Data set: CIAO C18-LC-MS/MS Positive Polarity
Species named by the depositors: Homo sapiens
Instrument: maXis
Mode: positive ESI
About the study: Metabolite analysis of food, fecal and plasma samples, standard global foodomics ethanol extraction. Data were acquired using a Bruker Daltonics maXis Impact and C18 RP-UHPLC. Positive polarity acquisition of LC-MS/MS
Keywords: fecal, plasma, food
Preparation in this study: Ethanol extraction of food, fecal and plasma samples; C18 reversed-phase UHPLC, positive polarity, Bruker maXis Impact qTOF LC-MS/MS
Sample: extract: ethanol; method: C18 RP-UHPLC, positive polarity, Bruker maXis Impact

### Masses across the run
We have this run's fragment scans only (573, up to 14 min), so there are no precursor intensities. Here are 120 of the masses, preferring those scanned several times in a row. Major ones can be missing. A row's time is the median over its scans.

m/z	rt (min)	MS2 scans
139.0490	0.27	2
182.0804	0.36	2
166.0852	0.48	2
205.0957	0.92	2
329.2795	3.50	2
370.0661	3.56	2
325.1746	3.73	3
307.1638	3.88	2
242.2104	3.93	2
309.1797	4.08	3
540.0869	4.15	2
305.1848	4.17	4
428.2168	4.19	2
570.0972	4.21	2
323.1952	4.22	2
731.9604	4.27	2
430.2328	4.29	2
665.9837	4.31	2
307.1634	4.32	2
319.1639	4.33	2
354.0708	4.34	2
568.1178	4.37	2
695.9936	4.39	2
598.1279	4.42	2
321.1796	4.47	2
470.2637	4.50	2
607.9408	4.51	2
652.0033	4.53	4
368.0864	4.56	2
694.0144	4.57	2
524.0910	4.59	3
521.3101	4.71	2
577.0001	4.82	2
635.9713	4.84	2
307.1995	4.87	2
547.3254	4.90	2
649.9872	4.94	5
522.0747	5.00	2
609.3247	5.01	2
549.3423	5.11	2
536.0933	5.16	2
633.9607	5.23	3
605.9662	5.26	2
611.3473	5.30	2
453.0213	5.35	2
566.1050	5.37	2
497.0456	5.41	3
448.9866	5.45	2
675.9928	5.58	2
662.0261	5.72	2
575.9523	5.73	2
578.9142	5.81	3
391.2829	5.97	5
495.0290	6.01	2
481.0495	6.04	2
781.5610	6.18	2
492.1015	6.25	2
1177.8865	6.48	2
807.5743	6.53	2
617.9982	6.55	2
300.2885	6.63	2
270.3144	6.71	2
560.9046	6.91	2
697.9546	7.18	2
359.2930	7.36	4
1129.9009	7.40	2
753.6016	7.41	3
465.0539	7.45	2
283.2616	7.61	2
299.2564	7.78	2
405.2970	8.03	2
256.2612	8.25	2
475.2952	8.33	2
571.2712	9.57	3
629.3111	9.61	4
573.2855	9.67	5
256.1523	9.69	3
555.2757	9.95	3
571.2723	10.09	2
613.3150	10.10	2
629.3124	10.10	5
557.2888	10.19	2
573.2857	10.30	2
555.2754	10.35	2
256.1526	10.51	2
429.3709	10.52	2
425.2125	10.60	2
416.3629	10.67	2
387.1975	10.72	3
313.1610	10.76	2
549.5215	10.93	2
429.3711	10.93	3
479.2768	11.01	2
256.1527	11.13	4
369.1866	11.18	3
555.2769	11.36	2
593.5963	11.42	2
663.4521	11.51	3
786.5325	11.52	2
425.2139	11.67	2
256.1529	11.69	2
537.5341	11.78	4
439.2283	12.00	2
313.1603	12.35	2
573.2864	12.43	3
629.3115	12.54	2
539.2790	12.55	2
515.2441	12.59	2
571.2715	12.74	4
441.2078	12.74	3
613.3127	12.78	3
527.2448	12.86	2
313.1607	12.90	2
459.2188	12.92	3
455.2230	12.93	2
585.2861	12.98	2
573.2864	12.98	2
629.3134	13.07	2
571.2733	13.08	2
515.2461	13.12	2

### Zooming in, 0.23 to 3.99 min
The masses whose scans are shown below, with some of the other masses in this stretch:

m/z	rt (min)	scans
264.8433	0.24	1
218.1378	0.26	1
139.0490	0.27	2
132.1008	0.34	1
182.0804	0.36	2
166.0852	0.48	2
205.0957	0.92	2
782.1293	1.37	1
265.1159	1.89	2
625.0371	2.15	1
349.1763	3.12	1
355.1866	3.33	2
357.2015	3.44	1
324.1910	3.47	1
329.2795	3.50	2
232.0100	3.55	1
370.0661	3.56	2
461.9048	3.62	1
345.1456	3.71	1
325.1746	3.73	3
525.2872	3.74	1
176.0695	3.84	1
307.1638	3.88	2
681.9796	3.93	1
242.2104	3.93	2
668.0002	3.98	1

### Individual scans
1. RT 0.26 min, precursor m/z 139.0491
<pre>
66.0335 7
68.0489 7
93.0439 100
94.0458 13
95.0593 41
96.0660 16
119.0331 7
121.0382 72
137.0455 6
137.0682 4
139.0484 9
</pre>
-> Likely Urocanic acid, O=C(O)C=Cc1cnc[nH]1 (C6H6N2O2, [M+H]+). Class: Azoles.
Assigned peaks: 66.0335: C4H4N+; 68.0489: C4H6N+; 93.0439: C5H5N2+; 95.0593: C5H7N2+; 121.0382: C6H5N2O+
Structure candidates for C6H6N2O2 [M+H]+, most likely first: 87% Urocanic acid, O=C(O)C=Cc1cnc[nH]1; 13% none of these

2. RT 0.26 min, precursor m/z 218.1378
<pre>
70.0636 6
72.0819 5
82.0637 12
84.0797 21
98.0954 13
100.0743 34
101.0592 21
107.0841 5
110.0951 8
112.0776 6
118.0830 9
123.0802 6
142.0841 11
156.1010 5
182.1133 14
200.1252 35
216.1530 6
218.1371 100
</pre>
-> The ion is C10H20NO4+.
Assigned peaks: 70.0636: C4H8N+; 82.0637: C5H8N+; 84.0797: C5H10N+; 98.0954: C6H12N+; 100.0743: C5H10NO+; 101.0592: C5H9O2+; 107.0841: C8H11+; 110.0951: C7H12N+; 142.0841: C7H12NO2+; 156.1010: C8H14NO2+; 200.1252: C10H18NO3+; 218.1371: C10H20NO4+ precursor

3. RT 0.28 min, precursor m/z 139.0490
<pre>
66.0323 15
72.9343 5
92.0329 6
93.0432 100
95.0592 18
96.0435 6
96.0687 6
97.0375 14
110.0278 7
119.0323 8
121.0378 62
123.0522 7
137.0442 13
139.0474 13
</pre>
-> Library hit: Urocanic acid; C6H6N2O2; [M+H]+; O=C(O)C=Cc1cnc[nH]1. Class: Organoheterocyclic compounds / Azoles.
Assigned peaks: 66.0323: C4H4N+; 93.0432: C5H5N2+; 95.0592: C5H7N2+; 97.0375: C4H5N2O+; 121.0378: C6H5N2O+

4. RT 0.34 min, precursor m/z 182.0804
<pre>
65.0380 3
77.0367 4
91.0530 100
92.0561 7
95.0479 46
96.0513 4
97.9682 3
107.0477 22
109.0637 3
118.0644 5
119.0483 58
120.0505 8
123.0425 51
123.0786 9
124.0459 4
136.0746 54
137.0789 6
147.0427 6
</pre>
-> Level 2: Tyrosine | C9H11NO3 | [M+H]+ | c1cc(CC(N)C(=O)O)ccc1O. Belongs to Organic acids and derivatives / Carboxylic acids and derivatives.
Assigned peaks: 65.0380: C5H5+; 77.0367: C6H5+ phenyl; 91.0530: C7H7+ benzyl/tropylium; 95.0479: C6H7O+; 107.0477: C7H7O+ hydroxybenzyl; 109.0637: C7H9O+; 118.0644: C8H8N+; 119.0483: C8H7O+; 136.0746: C8H10NO+ tyrosine immonium; 147.0427: C9H7O2+

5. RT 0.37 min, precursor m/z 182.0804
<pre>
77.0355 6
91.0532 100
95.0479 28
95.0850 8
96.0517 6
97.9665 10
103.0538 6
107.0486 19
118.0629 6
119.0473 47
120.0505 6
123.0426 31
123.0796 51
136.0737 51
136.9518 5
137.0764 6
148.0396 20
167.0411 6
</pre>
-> Formula C9H11NO3, ion [M+H]+. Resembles Tyrosine (NC(Cc1ccc(O)cc1)C(=O)O) but not peak for peak; possibly an isomer. Compound class: Organic acids and derivatives / Carboxylic acids and derivatives.
Assigned peaks: 91.0532: C7H7+; 95.0479: C6H7O+; 107.0486: C7H7O+; 119.0473: C8H7O+; 136.0737: C8H10NO+

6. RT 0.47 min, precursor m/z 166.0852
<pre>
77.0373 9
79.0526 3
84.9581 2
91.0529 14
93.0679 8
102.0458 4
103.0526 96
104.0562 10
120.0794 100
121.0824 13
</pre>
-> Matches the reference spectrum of Phenylalanine. Formula C9H11NO2, ion [M+H]+, structure c1ccccc1CC(N)C(=O)O.
Assigned peaks: 79.0526: C6H7+; 91.0529: C7H7+ benzyl/tropylium; 93.0679: C7H9+; 103.0526: C8H7+; 120.0794: C8H10N+ phenylalanine immonium

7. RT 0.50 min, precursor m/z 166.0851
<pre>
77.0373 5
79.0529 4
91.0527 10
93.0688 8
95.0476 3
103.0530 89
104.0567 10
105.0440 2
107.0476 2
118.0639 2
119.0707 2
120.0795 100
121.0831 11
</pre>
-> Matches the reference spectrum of Phenylalanine. Formula C9H11NO2, ion [M+H]+, structure NC(Cc1ccccc1)C(=O)O.
Assigned peaks: 79.0529: C6H7+; 91.0527: C7H7+ benzyl/tropylium; 93.0688: C7H9+; 95.0476: C6H7O+; 103.0530: C8H7+; 107.0476: C7H7O+; 118.0639: C8H8N+; 120.0795: C8H10N+ phenylalanine immonium

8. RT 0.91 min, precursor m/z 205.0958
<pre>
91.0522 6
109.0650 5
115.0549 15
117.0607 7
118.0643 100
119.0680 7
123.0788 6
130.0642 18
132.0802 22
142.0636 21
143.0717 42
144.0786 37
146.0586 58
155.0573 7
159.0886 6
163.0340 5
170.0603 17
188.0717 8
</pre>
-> Level 2: Tryptophan | C11H12N2O2 | [M+H]+ | c1ccc2[nH]cc(CC(N)C(=O)O)c2c1.
Assigned peaks: 91.0522: C7H7+; 118.0643: C8H8N+; 130.0642: C9H8N+ indolylmethyl (quinolinium); 132.0802: C9H10N+; 142.0636: C10H8N+; 143.0717: C10H9N+•; 144.0786: C10H10N+; 146.0586: C9H8NO+

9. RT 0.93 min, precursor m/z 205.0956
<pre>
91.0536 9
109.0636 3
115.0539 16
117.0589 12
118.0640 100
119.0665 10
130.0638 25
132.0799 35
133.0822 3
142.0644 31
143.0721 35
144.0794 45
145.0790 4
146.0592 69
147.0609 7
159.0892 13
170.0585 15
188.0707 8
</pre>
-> Level 2: Tryptophan | C11H12N2O2 | [M+H]+ | c1[nH]c2ccccc2c1CC(N)C(=O)O Isomers are not excluded.
Assigned peaks: 91.0536: C7H7+; 115.0539: C9H7+; 118.0640: C8H8N+; 130.0638: C9H8N+ indolylmethyl (quinolinium); 132.0799: C9H10N+; 142.0644: C10H8N+; 143.0721: C10H9N+•; 144.0794: C10H10N+; 146.0592: C9H8NO+; 159.0892: C10H11N2+ tryptophan immonium; 170.0585: C11H8NO+

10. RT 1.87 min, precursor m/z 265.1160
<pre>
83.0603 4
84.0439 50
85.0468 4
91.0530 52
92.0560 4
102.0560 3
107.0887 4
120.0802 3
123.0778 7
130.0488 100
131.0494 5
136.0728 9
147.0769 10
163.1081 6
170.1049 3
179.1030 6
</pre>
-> Neutral formula C13H16N2O4 ([M+H]+); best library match Phenylacetylglutamine, SMILES C(=O)(O)C(CCC(N)=O)NC(=O)Cc1ccccc1.
Assigned peaks: 83.0603: C4H7N2+; 84.0439: C4H6NO+; 91.0530: C7H7+ benzyl/tropylium; 130.0488: C5H8NO3+

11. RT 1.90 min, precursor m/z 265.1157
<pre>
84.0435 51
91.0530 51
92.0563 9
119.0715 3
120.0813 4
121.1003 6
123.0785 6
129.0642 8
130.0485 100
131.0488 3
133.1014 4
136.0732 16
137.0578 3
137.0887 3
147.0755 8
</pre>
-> Neutral formula C13H16N2O4 ([M+H]+); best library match Phenylacetylglutamine, SMILES NC(=O)CCC(NC(=O)Cc1ccccc1)C(=O)O. Belongs to Carboxylic acids and derivatives.
Assigned peaks: 84.0435: C4H6NO+; 91.0530: C7H7+ benzyl/tropylium; 129.0642: C5H9N2O2+; 130.0485: C5H8NO3+; 136.0732: C8H10NO+; 147.0755: C5H11N2O3+

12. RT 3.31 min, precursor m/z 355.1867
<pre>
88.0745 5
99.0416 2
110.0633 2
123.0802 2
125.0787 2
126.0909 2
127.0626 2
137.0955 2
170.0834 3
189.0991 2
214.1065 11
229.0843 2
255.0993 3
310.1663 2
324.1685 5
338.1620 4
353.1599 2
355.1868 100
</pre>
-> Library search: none. Formula: undetermined. Fragments with one fitting formula: 137.0955 C9H13O+, 126.0909 C7H12NO+, 88.0745 C4H10NO+.

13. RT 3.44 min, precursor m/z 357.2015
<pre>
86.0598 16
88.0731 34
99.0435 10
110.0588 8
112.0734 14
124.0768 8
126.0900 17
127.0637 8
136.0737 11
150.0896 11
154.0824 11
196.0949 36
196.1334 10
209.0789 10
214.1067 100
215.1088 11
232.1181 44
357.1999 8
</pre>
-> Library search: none. Formula: undetermined. Fragments with one fitting formula: 86.0598 C4H8NO+.

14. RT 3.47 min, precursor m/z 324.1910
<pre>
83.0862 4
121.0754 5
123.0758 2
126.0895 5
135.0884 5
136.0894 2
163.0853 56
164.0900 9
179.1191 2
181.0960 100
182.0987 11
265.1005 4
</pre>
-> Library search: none. Tentative formulas, best first: C16H26N3O4+ 0.52. Top candidate: [M+H]+ of C16H25N3O4. Assuming C16H26N3O4+: assigned ions: 181.0960 C9H13N2O2+, 163.0853 C9H11N2O+, 126.0895 C7H12NO+, 121.0754 C7H9N2+.

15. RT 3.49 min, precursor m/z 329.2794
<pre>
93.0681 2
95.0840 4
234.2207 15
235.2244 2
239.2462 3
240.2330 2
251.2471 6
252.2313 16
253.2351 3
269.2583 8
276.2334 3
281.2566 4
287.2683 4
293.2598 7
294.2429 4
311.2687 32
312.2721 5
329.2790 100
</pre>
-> The ion is C18H37N2O3+.

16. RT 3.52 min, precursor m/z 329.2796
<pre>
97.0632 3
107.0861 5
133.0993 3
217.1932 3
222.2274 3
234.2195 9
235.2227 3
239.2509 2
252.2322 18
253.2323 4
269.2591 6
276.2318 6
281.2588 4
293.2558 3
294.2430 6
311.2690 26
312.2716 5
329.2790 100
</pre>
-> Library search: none. Formula: undetermined. Mass differences fit 2 H2O to 293.2558. Fragments with one fitting formula: 133.0993 C10H13+.

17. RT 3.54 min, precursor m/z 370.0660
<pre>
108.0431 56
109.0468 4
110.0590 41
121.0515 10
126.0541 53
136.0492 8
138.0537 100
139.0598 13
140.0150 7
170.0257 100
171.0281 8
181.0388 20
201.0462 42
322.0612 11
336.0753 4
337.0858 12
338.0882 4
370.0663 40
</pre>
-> Likely formula C15H13F2N3O4S ([M+H]+, ion C15H14F2N3O4S+). Class: Benzimidazoles.
Assigned peaks: 108.0431: C6H6NO+; 337.0858: C15H13F2N3O4+•; 370.0663: C15H14F2N3O4S+ precursor

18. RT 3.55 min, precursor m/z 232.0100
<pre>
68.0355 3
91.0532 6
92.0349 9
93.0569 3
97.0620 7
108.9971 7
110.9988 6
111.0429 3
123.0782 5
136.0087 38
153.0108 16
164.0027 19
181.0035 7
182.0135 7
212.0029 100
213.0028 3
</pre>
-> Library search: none. Formula: undetermined. Mass differences fit HF to 212.0029.

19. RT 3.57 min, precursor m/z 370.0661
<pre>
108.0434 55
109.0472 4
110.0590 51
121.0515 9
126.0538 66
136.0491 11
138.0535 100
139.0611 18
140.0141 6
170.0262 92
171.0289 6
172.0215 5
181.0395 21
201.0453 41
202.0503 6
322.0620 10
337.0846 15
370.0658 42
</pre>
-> Likely formula C15H13F2N3O4S ([M+H]+, ion C15H14F2N3O4S+). Class: Benzimidazoles.
Assigned peaks: 139.0611: C7H9NO2+•; 337.0846: C15H13F2N3O4+•; 370.0658: C15H14F2N3O4S+ precursor

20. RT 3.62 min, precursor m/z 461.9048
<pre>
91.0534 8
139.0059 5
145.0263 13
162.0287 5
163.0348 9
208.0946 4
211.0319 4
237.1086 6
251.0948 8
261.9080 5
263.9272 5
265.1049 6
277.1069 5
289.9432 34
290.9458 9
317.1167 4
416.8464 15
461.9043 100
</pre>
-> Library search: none. Formula: undetermined. Mass differences fit C2H7N to 416.8464. Fragments with one fitting formula: 91.0534 C7H7+.

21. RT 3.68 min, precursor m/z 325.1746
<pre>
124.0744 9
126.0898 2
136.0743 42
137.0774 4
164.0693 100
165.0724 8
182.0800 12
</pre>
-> Best ion formula, uncertain: C16H25N2O5+. This spectrum alone may not be enough to confirm it.
Assigned peaks: 124.0744: C7H10NO+; 136.0743: C8H10NO+; 164.0693: C9H10NO2+; 182.0800: C9H12NO3+

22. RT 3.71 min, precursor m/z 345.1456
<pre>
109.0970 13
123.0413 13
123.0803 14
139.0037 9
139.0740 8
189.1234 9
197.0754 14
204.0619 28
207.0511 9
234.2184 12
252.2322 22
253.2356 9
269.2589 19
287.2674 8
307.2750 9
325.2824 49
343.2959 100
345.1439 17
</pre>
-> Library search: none. Formula: undetermined.

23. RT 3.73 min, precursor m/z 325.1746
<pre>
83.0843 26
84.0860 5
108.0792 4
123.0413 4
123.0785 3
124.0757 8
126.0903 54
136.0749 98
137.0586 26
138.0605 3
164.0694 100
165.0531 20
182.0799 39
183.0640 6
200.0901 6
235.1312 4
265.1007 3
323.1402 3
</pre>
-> Best ion formula, uncertain: C16H25N2O5+. This spectrum alone may not be enough to confirm it.
Assigned peaks: 83.0843: C6H11+; 126.0903: C7H12NO+; 136.0749: C8H10NO+; 137.0586: C8H9O2+; 164.0694: C9H10NO2+; 165.0531: C9H9O3+; 182.0799: C9H12NO3+; 183.0640: C9H11O4+; 200.0901: C9H14NO4+; 235.1312: C14H19O3+

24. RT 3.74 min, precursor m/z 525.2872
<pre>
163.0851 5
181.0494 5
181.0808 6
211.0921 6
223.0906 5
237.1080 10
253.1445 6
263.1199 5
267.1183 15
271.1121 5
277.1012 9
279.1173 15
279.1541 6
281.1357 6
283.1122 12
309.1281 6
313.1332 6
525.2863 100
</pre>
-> [M+Na]+ of C22H46O12; best candidate, uncertain: undecaethylene glycol, OCCOCCOCCOCCOCCOCCOCCOCCOCCOCCOCCO. This ion alone may not settle the call.
Assigned peaks: 281.1357: C15H21O5+; 525.2863: C22H46NaO12+ precursor

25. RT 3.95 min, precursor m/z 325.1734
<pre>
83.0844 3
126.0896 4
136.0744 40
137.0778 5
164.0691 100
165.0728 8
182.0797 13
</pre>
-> Best ion formula, uncertain: C16H25N2O5+. This ion alone may not settle the call.
Assigned peaks: 136.0744: C8H10NO+; 164.0691: C9H10NO2+; 182.0797: C9H12NO3+

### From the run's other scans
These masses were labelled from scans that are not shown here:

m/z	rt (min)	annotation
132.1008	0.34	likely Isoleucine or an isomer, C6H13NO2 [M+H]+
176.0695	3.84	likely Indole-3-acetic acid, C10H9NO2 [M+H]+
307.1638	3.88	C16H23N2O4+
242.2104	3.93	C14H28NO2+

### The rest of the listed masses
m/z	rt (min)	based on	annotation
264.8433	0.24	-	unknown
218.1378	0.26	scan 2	C10H20NO4+
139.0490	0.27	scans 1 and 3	likely Urocanic acid, C6H6N2O2 [M+H]+
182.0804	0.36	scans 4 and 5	putatively Tyrosine, C9H11NO3 [M+H]+
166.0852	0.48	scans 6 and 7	putatively Phenylalanine, C9H11NO2 [M+H]+
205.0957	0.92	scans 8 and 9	putatively Tryptophan, C11H12N2O2 [M+H]+
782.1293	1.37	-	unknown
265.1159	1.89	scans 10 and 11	putatively Phenylacetylglutamine, C13H16N2O4 [M+H]+
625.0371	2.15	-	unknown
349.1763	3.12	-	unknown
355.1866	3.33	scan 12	unknown
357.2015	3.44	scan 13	unknown
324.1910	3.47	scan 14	unknown
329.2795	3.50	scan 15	probably C18H37N2O3+
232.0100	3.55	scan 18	unknown
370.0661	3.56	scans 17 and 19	probably C15H13F2N3O4S [M+H]+
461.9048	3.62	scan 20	unknown
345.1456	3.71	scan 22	unknown
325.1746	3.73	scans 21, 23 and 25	tentatively C16H25N2O5+
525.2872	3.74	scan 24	tentatively undecaethylene glycol, C22H46O12 [M+Na]+, usually a lab contaminant
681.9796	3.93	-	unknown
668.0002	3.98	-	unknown